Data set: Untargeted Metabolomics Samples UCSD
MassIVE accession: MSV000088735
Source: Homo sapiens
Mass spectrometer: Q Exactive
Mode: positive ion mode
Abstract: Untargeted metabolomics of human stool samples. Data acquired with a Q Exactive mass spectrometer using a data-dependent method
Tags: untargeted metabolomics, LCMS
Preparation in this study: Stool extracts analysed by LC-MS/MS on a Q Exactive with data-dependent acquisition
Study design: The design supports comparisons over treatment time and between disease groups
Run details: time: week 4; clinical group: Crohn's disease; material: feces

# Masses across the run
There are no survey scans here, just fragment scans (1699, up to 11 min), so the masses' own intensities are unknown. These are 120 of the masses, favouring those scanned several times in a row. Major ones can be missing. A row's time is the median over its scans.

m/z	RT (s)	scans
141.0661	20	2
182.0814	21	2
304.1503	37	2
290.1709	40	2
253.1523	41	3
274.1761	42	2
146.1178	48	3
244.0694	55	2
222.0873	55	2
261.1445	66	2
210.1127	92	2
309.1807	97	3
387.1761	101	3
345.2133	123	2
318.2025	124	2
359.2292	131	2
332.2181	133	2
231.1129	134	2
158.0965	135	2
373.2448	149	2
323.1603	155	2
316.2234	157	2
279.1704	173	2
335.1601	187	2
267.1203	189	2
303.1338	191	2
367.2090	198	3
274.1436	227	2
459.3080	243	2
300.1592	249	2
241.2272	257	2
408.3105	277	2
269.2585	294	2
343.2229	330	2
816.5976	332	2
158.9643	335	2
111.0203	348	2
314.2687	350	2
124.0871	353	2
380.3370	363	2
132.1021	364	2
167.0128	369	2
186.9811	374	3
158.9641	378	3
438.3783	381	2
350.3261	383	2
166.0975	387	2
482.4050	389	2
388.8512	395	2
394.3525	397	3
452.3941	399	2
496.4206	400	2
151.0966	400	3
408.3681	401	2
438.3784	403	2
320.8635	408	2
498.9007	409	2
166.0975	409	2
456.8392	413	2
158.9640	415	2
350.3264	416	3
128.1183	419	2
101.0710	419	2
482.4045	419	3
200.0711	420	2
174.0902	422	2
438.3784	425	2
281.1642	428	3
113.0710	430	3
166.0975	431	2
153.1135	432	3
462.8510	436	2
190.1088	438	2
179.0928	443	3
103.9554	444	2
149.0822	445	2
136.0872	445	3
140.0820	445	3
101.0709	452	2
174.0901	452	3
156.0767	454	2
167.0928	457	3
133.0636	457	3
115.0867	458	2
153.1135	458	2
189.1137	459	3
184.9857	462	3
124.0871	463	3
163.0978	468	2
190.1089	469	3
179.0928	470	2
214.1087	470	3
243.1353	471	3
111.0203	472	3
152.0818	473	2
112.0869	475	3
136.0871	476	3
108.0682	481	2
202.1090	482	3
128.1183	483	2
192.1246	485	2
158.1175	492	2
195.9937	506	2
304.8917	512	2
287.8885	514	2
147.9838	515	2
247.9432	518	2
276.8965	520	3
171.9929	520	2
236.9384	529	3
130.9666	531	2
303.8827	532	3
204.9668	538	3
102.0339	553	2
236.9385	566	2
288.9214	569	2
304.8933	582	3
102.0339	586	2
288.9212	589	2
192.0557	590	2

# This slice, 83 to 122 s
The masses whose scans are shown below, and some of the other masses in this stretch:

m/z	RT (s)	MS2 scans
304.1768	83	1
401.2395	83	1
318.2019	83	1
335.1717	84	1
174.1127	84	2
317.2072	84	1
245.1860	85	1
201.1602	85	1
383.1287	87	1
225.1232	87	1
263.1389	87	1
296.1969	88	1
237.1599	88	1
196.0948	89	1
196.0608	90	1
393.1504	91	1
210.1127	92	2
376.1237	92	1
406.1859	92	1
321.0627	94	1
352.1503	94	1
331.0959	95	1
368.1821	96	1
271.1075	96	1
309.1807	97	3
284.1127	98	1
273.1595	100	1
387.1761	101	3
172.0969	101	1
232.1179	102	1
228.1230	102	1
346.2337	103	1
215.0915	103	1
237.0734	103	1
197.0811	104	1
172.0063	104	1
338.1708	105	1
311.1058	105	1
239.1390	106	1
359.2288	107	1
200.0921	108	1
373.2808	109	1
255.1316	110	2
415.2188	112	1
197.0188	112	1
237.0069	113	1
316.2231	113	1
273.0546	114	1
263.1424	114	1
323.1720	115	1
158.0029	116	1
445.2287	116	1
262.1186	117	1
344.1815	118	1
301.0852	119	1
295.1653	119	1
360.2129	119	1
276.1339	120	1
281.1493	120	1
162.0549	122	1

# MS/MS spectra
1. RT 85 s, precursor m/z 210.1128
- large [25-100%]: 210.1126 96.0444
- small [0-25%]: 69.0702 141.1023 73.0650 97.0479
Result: Best ion formula, uncertain: C11H16NO3+.
Possible structures for C11H15NO3 [M+H]+ (probability): 6-(4-oxo-1-pyridinyl)hexanoic acid, O=C(O)CCCCCn1ccc(=O)cc1 (0.11) | 6-pyridin-3-yloxyhexanoic acid, O=C(O)CCCCCOc1cccnc1 (0.05) | not listed (0.84)
Peak assignments: 210.1126: precursor | 96.0444: C5H6NO+ | 73.0650: C4H9O+ | 69.0702: C5H9+

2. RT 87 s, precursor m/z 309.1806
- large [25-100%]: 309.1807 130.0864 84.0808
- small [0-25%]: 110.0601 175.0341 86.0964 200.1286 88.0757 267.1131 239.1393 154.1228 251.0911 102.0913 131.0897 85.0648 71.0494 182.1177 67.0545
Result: Best ion formula, uncertain: C16H25N2O4+. A better scan would help confirm this.
Peak assignments: 309.1807: precursor | 239.1393: C12H19N2O3+ (C4H6O lost) | 200.1286: C10H18NO3+ | 182.1177: C10H16NO2+ | 154.1228: C9H16NO+ | 130.0864: C6H12NO2+ | 110.0601: C6H8NO+ | 102.0913: C5H12NO+ | 88.0757: C4H10NO+ | 86.0964: C5H12N+ | 85.0648: C5H9O+ | 84.0808: C5H10N+ | 71.0494: C4H7O+ | 67.0545: C5H7+

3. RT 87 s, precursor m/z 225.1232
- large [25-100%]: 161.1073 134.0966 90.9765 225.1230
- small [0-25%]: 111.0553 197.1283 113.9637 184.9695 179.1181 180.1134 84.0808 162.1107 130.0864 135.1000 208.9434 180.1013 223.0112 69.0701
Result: Likely formula C11H16N2O3 ([M+H]+, ion C11H17N2O3+). Class: Carboxylic acids and derivatives.
Peak assignments: 225.1230: precursor | 197.1283: C10H17N2O2+ (CO lost) | 180.1013: C10H14NO2+ (CH3NO lost) | 179.1181: C10H15N2O+ (CH2O2 lost) | 161.1073: C10H13N2+ (CH2O2 + H2O lost) | 134.0966: C9H12N+ (C2H5NO3 lost) | 130.0864: C6H12NO2+ (C5H5NO lost) | 111.0553: C5H7N2O+ | 84.0808: C5H10N+ | 69.0701: C5H9+

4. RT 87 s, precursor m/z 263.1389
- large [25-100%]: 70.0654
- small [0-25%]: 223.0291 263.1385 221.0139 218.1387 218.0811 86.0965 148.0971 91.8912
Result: [M+H]+ of C14H18N2O3; probably Prolylyphenylalanine, O=C(O)C(Cc1ccccc1)NC(=O)C1CCCN1 or a near isomer.
Peak assignments: 263.1385: precursor | 218.0811: C12H12NO3+ (C2H7N lost) | 148.0971: C6H14NO3+ | 86.0965: C5H12N+ | 70.0654: C4H8N+

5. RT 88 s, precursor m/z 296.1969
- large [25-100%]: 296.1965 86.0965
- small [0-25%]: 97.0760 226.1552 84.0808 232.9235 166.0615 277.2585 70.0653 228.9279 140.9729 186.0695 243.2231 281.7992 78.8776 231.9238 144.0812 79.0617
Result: Low-mass fragments fit 144.0812 C10H10N+, 97.0760 C5H9N2+, 86.0965 C5H12N+, 84.0808 C5H10N+, 70.0653 C4H8N+. Possible markers: 86.0965 (leucine or isoleucine immonium), 84.0808 (lysine or pipecolate immonium), 70.0653 (proline immonium). Ranked ion formulas (unconfirmed): C15H26N3O3+ 0.17.

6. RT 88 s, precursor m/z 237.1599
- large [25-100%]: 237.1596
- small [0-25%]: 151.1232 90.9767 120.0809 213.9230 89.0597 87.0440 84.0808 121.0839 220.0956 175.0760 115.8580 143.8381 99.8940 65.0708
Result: Best ion formula, uncertain: C13H21N2O2+.
Peak assignments: 237.1596: precursor | 151.1232: C9H15N2+ (C4H6O2 lost) | 120.0809: C8H10N+ | 87.0440: C4H7O2+ | 84.0808: C5H10N+

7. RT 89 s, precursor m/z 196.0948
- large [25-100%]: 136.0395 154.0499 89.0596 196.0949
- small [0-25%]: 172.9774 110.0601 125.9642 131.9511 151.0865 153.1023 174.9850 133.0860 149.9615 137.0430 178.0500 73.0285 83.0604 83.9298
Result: Ion formula C8H15NNaO3+; adduct and structure open. Another ion of the same compound would help confirm this. Much of the strong signal is not assigned to this ion.

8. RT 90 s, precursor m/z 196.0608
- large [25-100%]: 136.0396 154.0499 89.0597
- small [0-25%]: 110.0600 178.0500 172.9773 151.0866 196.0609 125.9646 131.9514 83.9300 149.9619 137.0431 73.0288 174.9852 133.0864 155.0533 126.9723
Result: Likely formula C9H9NO4 ([M+H]+, ion C9H10NO4+).
Peak assignments: 196.0609: precursor | 178.0500: C9H8NO3+ (H2O lost) | 154.0499: C7H8NO3+ (C2H2O lost) | 136.0396: C7H6NO2+ (C2H4O2 lost) | 110.0600: C6H8NO+ (C3H2O3 lost) | 73.0288: C3H5O2+

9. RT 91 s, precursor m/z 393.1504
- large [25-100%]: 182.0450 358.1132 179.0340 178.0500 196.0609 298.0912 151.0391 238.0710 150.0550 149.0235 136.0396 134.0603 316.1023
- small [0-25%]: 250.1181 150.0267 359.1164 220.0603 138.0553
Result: Likely formula C15H21NO10 ([M+NH4]+, ion C15H25N2O10+). Class: Carboxylic acids and derivatives.
Possible structures for C15H21NO10 [M+NH4]+ (probability): CC(=O)NC1C(OC(C)=O)CC2(O)OC1C(C(O)COC(C)=O)OC2=O (0.07) | CC(=O)NC1C(O)C=C(C(=O)O)OC1C(OC(C)=O)C(O)COC(C)=O (in silico) (0.07) | CC(=O)NC1C(O)C=C(C(=O)O)OC1C(O)C(COC(C)=O)OC(C)=O (in silico) (0.03) | not listed (0.83)
Peak assignments: 358.1132: C15H20NO9+ (H2O + NH3 lost) | 316.1023: C13H18NO8+ (C2H7NO2 lost) | 298.0912: C13H16NO7+ | 196.0609: C9H10NO4+ | 182.0450: C8H8NO4+ | 179.0340: C9H7O4+ | 178.0500: C9H8NO3+ | 151.0391: C8H7O3+ | 150.0550: C8H8NO2+ | 149.0235: C8H5O3+ | 138.0553: C7H8NO2+ | 136.0396: C7H6NO2+ | 134.0603: C8H8NO+

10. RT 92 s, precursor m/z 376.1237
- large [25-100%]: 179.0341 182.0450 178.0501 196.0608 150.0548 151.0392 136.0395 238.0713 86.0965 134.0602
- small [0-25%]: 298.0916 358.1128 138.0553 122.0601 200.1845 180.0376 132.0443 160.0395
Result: Elutes with scan 9, and the two masses fit one molecule, C15H21NO10, as [M+NH4]+ there and [M+H]+ here. So this ion is probably C15H22NO10+.
Peak assignments: 358.1128: C15H20NO9+ (H2O lost) | 298.0916: C13H16NO7+ (C2H6O3 lost) | 238.0713: C11H12NO5+ | 196.0608: C9H10NO4+ | 182.0450: C8H8NO4+ | 179.0341: C9H7O4+ | 178.0501: C9H8NO3+ | 160.0395: C9H6NO2+ | 151.0392: C8H7O3+ | 150.0548: C8H8NO2+ | 138.0553: C7H8NO2+ | 136.0395: C7H6NO2+ | 134.0602: C8H8NO+ | 132.0443: C8H6NO+ | 122.0601: C7H8NO+ | 86.0965: C5H12N+

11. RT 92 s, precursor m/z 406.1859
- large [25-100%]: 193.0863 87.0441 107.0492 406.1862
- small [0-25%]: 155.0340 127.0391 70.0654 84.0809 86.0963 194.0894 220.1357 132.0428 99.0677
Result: Best ion formula, uncertain: C21H28NO7+.
Peak assignments: 406.1862: precursor | 193.0863: C11H13O3+ | 155.0340: C7H7O4+ | 127.0391: C6H7O3+ | 107.0492: C7H7O+ | 87.0441: C4H7O2+ | 86.0963: C5H12N+ | 84.0809: C5H10N+ | 70.0654: C4H8N+

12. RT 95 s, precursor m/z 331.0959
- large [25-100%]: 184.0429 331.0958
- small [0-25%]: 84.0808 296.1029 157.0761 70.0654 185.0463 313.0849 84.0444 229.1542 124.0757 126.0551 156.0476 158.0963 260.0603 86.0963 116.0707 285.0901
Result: Best ion formula, uncertain: C13H19N2O6S+.
Peak assignments: 331.0958: precursor | 313.0849: C13H17N2O5S+ (H2O lost) | 285.0901: C12H17N2O4S+ (CH2O2 lost) | 184.0429: C8H10NO2S+ | 158.0963: C11H12N+ | 157.0761: C10H9N2+ | 156.0476: C7H10NOS+ | 126.0551: C6H8NO2+ | 124.0757: C7H10NO+ | 116.0707: C5H10NO2+ | 86.0963: C5H12N+ | 84.0808: C5H10N+ | 84.0444: C4H6NO+ | 70.0654: C4H8N+

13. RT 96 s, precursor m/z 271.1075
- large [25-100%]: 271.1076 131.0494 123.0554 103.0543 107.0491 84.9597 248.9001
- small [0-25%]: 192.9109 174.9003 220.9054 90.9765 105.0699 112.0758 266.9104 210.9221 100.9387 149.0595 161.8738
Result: Ion formula C15H15N2O3+; adduct and structure open.
Peak assignments: 271.1076: precursor | 149.0595: C9H9O2+ | 131.0494: C9H7O+ | 123.0554: C6H7N2O+ | 112.0758: C6H10NO+ | 107.0491: C7H7O+ | 105.0699: C8H9+ | 103.0543: C8H7+

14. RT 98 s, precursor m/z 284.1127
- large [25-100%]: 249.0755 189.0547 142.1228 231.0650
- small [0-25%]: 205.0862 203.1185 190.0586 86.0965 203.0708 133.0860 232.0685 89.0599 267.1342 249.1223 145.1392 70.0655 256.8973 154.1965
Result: Likely formula C13H14O6 ([M+NH4]+, ion C13H18NO6+).
Peak assignments: 249.0755: C13H13O5+ (H2O + NH3 lost) | 231.0650: C13H11O4+ (2 H2O + NH3 lost) | 205.0862: C12H13O3+ (CH5NO3 lost) | 203.0708: C12H11O3+ | 189.0547: C11H9O3+ | 133.0860: C6H13O3+ | 89.0599: C4H9O2+

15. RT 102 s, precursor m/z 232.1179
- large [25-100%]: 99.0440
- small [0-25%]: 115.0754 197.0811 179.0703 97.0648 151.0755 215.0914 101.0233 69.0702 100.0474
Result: Likely formula C10H14O5 ([M+NH4]+, ion C10H18NO5+).
Possible structures for C10H14O5 [M+NH4]+ (probability): 5-(2-methyl-5-oxooxolan-2-yl)-4-oxopentanoic acid, CC1(CC(=O)CCC(=O)O)CCC(=O)O1 (0.21) | O=C1CCC(=O)OC2(O)CCCCC2O1 (0.12) | CC1OC(=O)CCC(=O)CC(O)C2OC12 (0.05) | CC(=O)CCC(=O)CC(=O)CCC(=O)O (in silico) (0.04) | CC12CCCC(CCC(=O)O)(O1)C(=O)O2 (0.03) | not listed (0.55)
Peak assignments: 215.0914: C10H15O5+ (NH3 lost) | 197.0811: C10H13O4+ (H2O + NH3 lost) | 179.0703: C10H11O3+ (2 H2O + NH3 lost) | 151.0755: C9H11O2+ | 115.0754: C6H11O2+ | 101.0233: C4H5O3+ | 99.0440: C5H7O2+ | 97.0648: C6H9O+ | 69.0702: C5H9+

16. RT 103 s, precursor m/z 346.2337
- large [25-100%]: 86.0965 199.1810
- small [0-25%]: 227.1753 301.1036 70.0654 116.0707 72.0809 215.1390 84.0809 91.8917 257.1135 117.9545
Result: Likely formula C16H31N3O5 ([M+H]+, ion C16H32N3O5+). Class: Polypeptides.
Peak assignments: 227.1753: C12H23N2O2+ | 215.1390: C10H19N2O3+ | 199.1810: C11H23N2O+ | 116.0707: C5H10NO2+ | 86.0965: C5H12N+ | 84.0809: C5H10N+ | 72.0809: C4H10N+ | 70.0654: C4H8N+

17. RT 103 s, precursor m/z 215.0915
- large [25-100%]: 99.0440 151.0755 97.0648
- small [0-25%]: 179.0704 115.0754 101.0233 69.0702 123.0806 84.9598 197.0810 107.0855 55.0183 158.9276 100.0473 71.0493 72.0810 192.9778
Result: Appears at about the same time as scan 15, and together they fit one molecule, C10H14O5, as [M+NH4]+ there and [M+H]+ here. So this ion is probably C10H15O5+.
Possible structures for C10H14O5 [M+H]+ (probability): 5-(2-methyl-5-oxooxolan-2-yl)-4-oxopentanoic acid, CC1(CC(=O)CCC(=O)O)CCC(=O)O1 (0.22) | O=C1CCC(=O)OC2(O)CCCCC2O1 (0.05) | CC1OC(=O)CCC(=O)CC(O)C2OC12 (0.03) | CC12CCCC(CCC(=O)O)(O1)C(=O)O2 (0.03) | not listed (0.67)
Peak assignments: 197.0810: C10H13O4+ (H2O lost) | 179.0704: C10H11O3+ (2 H2O lost) | 151.0755: C9H11O2+ (CH2O2 + H2O lost) | 123.0806: C8H11O+ (C2H4O4 lost) | 115.0754: C6H11O2+ | 107.0855: C8H11+ | 101.0233: C4H5O3+ | 99.0440: C5H7O2+ | 97.0648: C6H9O+ | 71.0493: C4H7O+ | 69.0702: C5H9+ | 55.0183: C3H3O+

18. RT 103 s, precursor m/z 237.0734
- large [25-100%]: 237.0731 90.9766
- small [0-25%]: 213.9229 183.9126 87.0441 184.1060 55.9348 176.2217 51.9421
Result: Comes out with scan 15, and together they fit one molecule, C10H14O5, as [M+NH4]+ there and [M+Na]+ here. So this ion is probably C10H14NaO5+.

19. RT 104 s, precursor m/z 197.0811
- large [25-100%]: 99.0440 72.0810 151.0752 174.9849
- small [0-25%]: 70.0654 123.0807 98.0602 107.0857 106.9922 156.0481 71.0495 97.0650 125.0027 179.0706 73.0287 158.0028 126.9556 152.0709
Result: Elutes with scan 15, and together they fit one molecule, C10H14O5, as [M+NH4]+ there and [M+H-H2O]+ here. From this scan alone: The ion at 99.0440 would be the monomer if this is a proton-bound dimer. Losses from the precursor: H2O to 179.0706, CH2O2 to 151.0752, C2H2O3 to 123.0807. Low-mass fragments fit 152.0709 C8H10NO2+, 123.0807 C8H11O+, 107.0857 C8H11+, 99.0440 C5H7O2+, 97.0650 C6H9O+, 73.0287 C3H5O2+, 71.0495 C4H7O+.

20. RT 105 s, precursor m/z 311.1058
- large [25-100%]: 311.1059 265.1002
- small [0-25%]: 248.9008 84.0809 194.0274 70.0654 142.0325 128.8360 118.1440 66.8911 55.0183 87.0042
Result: Best ion formula, uncertain: C14H19N2O4S+. Another ion of the same compound would help confirm this.
Peak assignments: 311.1059: precursor | 265.1002: C13H17N2O2S+ (CH2O2 lost) | 194.0274: C9H8NO2S+ | 142.0325: C6H8NOS+ | 84.0809: C5H10N+ | 70.0654: C4H8N+ | 55.0183: C3H3O+

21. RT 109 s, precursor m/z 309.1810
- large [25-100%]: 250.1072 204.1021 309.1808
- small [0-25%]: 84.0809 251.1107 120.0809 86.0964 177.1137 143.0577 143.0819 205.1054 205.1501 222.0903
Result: Likely formula C16H25N2O4 ([M]+, ion C16H25N2O4+).
Possible structures for C16H25N2O4 [M]+ (probability): C[N+](C)(C)CC(O)CC(=O)NC(Cc1ccccc1)C(=O)O (in silico) (0.21) | not listed (0.79)
Peak assignments: 309.1808: precursor | 250.1072: C13H16NO4+ (C3H9N lost) | 204.1021: C12H14NO2+ | 143.0819: C6H11N2O2+ | 120.0809: C8H10N+ | 86.0964: C5H12N+ | 84.0809: C5H10N+

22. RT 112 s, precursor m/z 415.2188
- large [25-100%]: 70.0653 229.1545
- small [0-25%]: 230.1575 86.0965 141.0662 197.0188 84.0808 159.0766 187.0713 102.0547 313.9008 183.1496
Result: Likely formula C18H30N4O7 ([M+H]+, ion C18H31N4O7+).
Peak assignments: 229.1545: C11H21N2O3+ | 197.0188: C7H5N2O5+ | 187.0713: C7H11N2O4+ | 183.1496: C10H19N2O+ | 159.0766: C6H11N2O3+ | 141.0662: C6H9N2O2+ | 102.0547: C4H8NO2+ | 86.0965: C5H12N+ | 84.0808: C5H10N+ | 70.0653: C4H8N+

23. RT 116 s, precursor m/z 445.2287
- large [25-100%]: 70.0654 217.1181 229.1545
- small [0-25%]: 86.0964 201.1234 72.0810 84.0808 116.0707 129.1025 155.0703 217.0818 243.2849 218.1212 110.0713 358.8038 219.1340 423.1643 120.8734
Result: Likely formula C19H32N4O8 ([M+H]+, ion C19H33N4O8+).
Peak assignments: 229.1545: C11H21N2O3+ | 219.1340: C9H19N2O4+ | 217.1181: C9H17N2O4+ | 217.0818: C8H13N2O5+ | 201.1234: C9H17N2O3+ | 155.0703: C8H11O3+ | 129.1025: C6H13N2O+ | 116.0707: C5H10NO2+ | 110.0713: C5H8N3+ | 86.0964: C5H12N+ | 84.0808: C5H10N+ | 72.0810: C4H10N+ | 70.0654: C4H8N+

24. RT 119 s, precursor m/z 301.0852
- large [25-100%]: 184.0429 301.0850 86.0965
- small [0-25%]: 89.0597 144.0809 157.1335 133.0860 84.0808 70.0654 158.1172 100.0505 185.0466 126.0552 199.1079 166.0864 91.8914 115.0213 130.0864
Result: Likely formula C12H16N2O5S ([M+H]+, ion C12H17N2O5S+). Class: Carboxylic acids and derivatives.
Peak assignments: 301.0850: precursor | 199.1079: C9H15N2O3+ | 184.0429: C8H10NO2S+ | 166.0864: C9H12NO2+ | 144.0809: C10H10N+ | 133.0860: C6H13O3+ | 130.0864: C6H12NO2+ | 126.0552: C6H8NO2+ | 115.0213: C5H7OS+ | 89.0597: C4H9O2+ | 86.0965: C5H12N+ | 84.0808: C5H10N+ | 70.0654: C4H8N+

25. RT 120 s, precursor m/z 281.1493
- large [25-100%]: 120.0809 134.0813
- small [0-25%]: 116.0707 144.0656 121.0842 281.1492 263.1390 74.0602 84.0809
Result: Likely formula C14H20N2O4 ([M+H]+, ion C14H21N2O4+). Class: Carboxylic acids and derivatives.
Possible structures for C14H20N2O4 [M+H]+ (probability): COC(=O)C(NC(=O)C(N)Cc1ccccc1)C(C)O (in silico) (0.21) | not listed (0.79)
Peak assignments: 281.1492: precursor | 263.1390: C14H19N2O3+ (H2O lost) | 144.0656: C6H10NO3+ | 134.0813: C5H12NO3+ | 120.0809: C8H10N+ | 116.0707: C5H10NO2+ | 84.0809: C5H10N+ | 74.0602: C3H8NO+

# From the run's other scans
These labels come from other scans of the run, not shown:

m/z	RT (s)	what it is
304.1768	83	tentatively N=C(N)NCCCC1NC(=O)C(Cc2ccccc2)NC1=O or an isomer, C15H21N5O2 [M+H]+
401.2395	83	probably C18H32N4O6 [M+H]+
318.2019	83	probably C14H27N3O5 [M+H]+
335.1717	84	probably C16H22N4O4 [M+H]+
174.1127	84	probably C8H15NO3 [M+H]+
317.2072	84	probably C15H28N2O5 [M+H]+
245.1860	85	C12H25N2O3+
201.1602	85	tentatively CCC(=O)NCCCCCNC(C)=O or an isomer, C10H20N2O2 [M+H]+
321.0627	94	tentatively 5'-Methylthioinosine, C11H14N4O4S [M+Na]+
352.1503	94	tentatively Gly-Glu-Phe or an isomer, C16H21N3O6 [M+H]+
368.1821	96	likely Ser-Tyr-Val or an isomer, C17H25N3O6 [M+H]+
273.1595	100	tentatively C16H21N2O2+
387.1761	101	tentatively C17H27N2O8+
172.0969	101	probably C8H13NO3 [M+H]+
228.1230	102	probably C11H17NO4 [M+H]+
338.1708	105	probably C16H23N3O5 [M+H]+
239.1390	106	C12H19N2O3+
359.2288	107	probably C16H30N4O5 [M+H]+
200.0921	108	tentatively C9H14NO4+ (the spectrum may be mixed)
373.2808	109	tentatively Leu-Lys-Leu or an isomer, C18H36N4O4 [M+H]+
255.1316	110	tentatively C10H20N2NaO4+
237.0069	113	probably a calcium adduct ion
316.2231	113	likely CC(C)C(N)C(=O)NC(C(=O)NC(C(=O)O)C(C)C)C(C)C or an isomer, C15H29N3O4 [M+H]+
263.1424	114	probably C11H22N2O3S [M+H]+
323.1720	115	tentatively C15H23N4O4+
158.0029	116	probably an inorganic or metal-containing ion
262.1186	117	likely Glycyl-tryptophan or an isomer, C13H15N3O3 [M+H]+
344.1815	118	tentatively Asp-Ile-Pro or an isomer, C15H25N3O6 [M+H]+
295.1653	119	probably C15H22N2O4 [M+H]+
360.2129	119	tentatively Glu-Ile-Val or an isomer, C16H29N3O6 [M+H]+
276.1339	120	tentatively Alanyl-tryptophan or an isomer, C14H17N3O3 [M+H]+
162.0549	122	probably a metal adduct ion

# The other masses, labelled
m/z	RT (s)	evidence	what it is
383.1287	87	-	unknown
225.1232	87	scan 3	probably C11H16N2O3 [M+H]+
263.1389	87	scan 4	likely Prolylyphenylalanine or an isomer, C14H18N2O3 [M+H]+
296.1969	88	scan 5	unknown
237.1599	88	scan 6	tentatively C13H21N2O2+
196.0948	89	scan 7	probably C8H15NNaO3+ (the spectrum may be mixed)
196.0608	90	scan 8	probably C9H9NO4 [M+H]+
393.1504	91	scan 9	probably C15H21NO10 [M+NH4]+
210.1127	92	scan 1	tentatively C11H16NO3+
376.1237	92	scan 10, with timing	probably [M+H]+ of the molecule that gives 393.1504 (C15H21NO10)
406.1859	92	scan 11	tentatively C21H28NO7+
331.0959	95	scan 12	tentatively C13H19N2O6S+
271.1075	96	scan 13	C15H15N2O3+
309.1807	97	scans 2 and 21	probably C16H25N2O4 [M]+
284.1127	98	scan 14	probably C13H14O6 [M+NH4]+
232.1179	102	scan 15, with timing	probably [M+NH4]+ of the molecule that gives 215.0915 (C10H14O5)
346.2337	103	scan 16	probably C16H31N3O5 [M+H]+
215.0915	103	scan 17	probably C10H14O5 [M+H]+
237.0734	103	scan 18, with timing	probably [M+Na]+ of the molecule that gives 215.0915 (C10H14O5)
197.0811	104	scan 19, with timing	probably [M+H-H2O]+ of the molecule that gives 215.0915 (C10H14O5)
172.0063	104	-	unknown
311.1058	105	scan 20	tentatively C14H19N2O4S+
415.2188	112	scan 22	probably C18H30N4O7 [M+H]+
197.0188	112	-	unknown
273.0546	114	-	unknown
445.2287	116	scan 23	probably C19H32N4O8 [M+H]+
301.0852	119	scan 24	probably C12H16N2O5S [M+H]+
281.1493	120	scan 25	probably C14H20N2O4 [M+H]+

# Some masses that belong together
- At 91 s, 2 masses probably come from one molecule, C15H21NO10: 393.1504 [M+NH4]+ and 376.1237 [M+H]+.
- At 103 s, 4 masses probably come from one molecule, C10H14O5: 215.0915 [M+H]+, 237.0734 [M+Na]+, 232.1179 [M+NH4]+ and 197.0811 [M+H-H2O]+.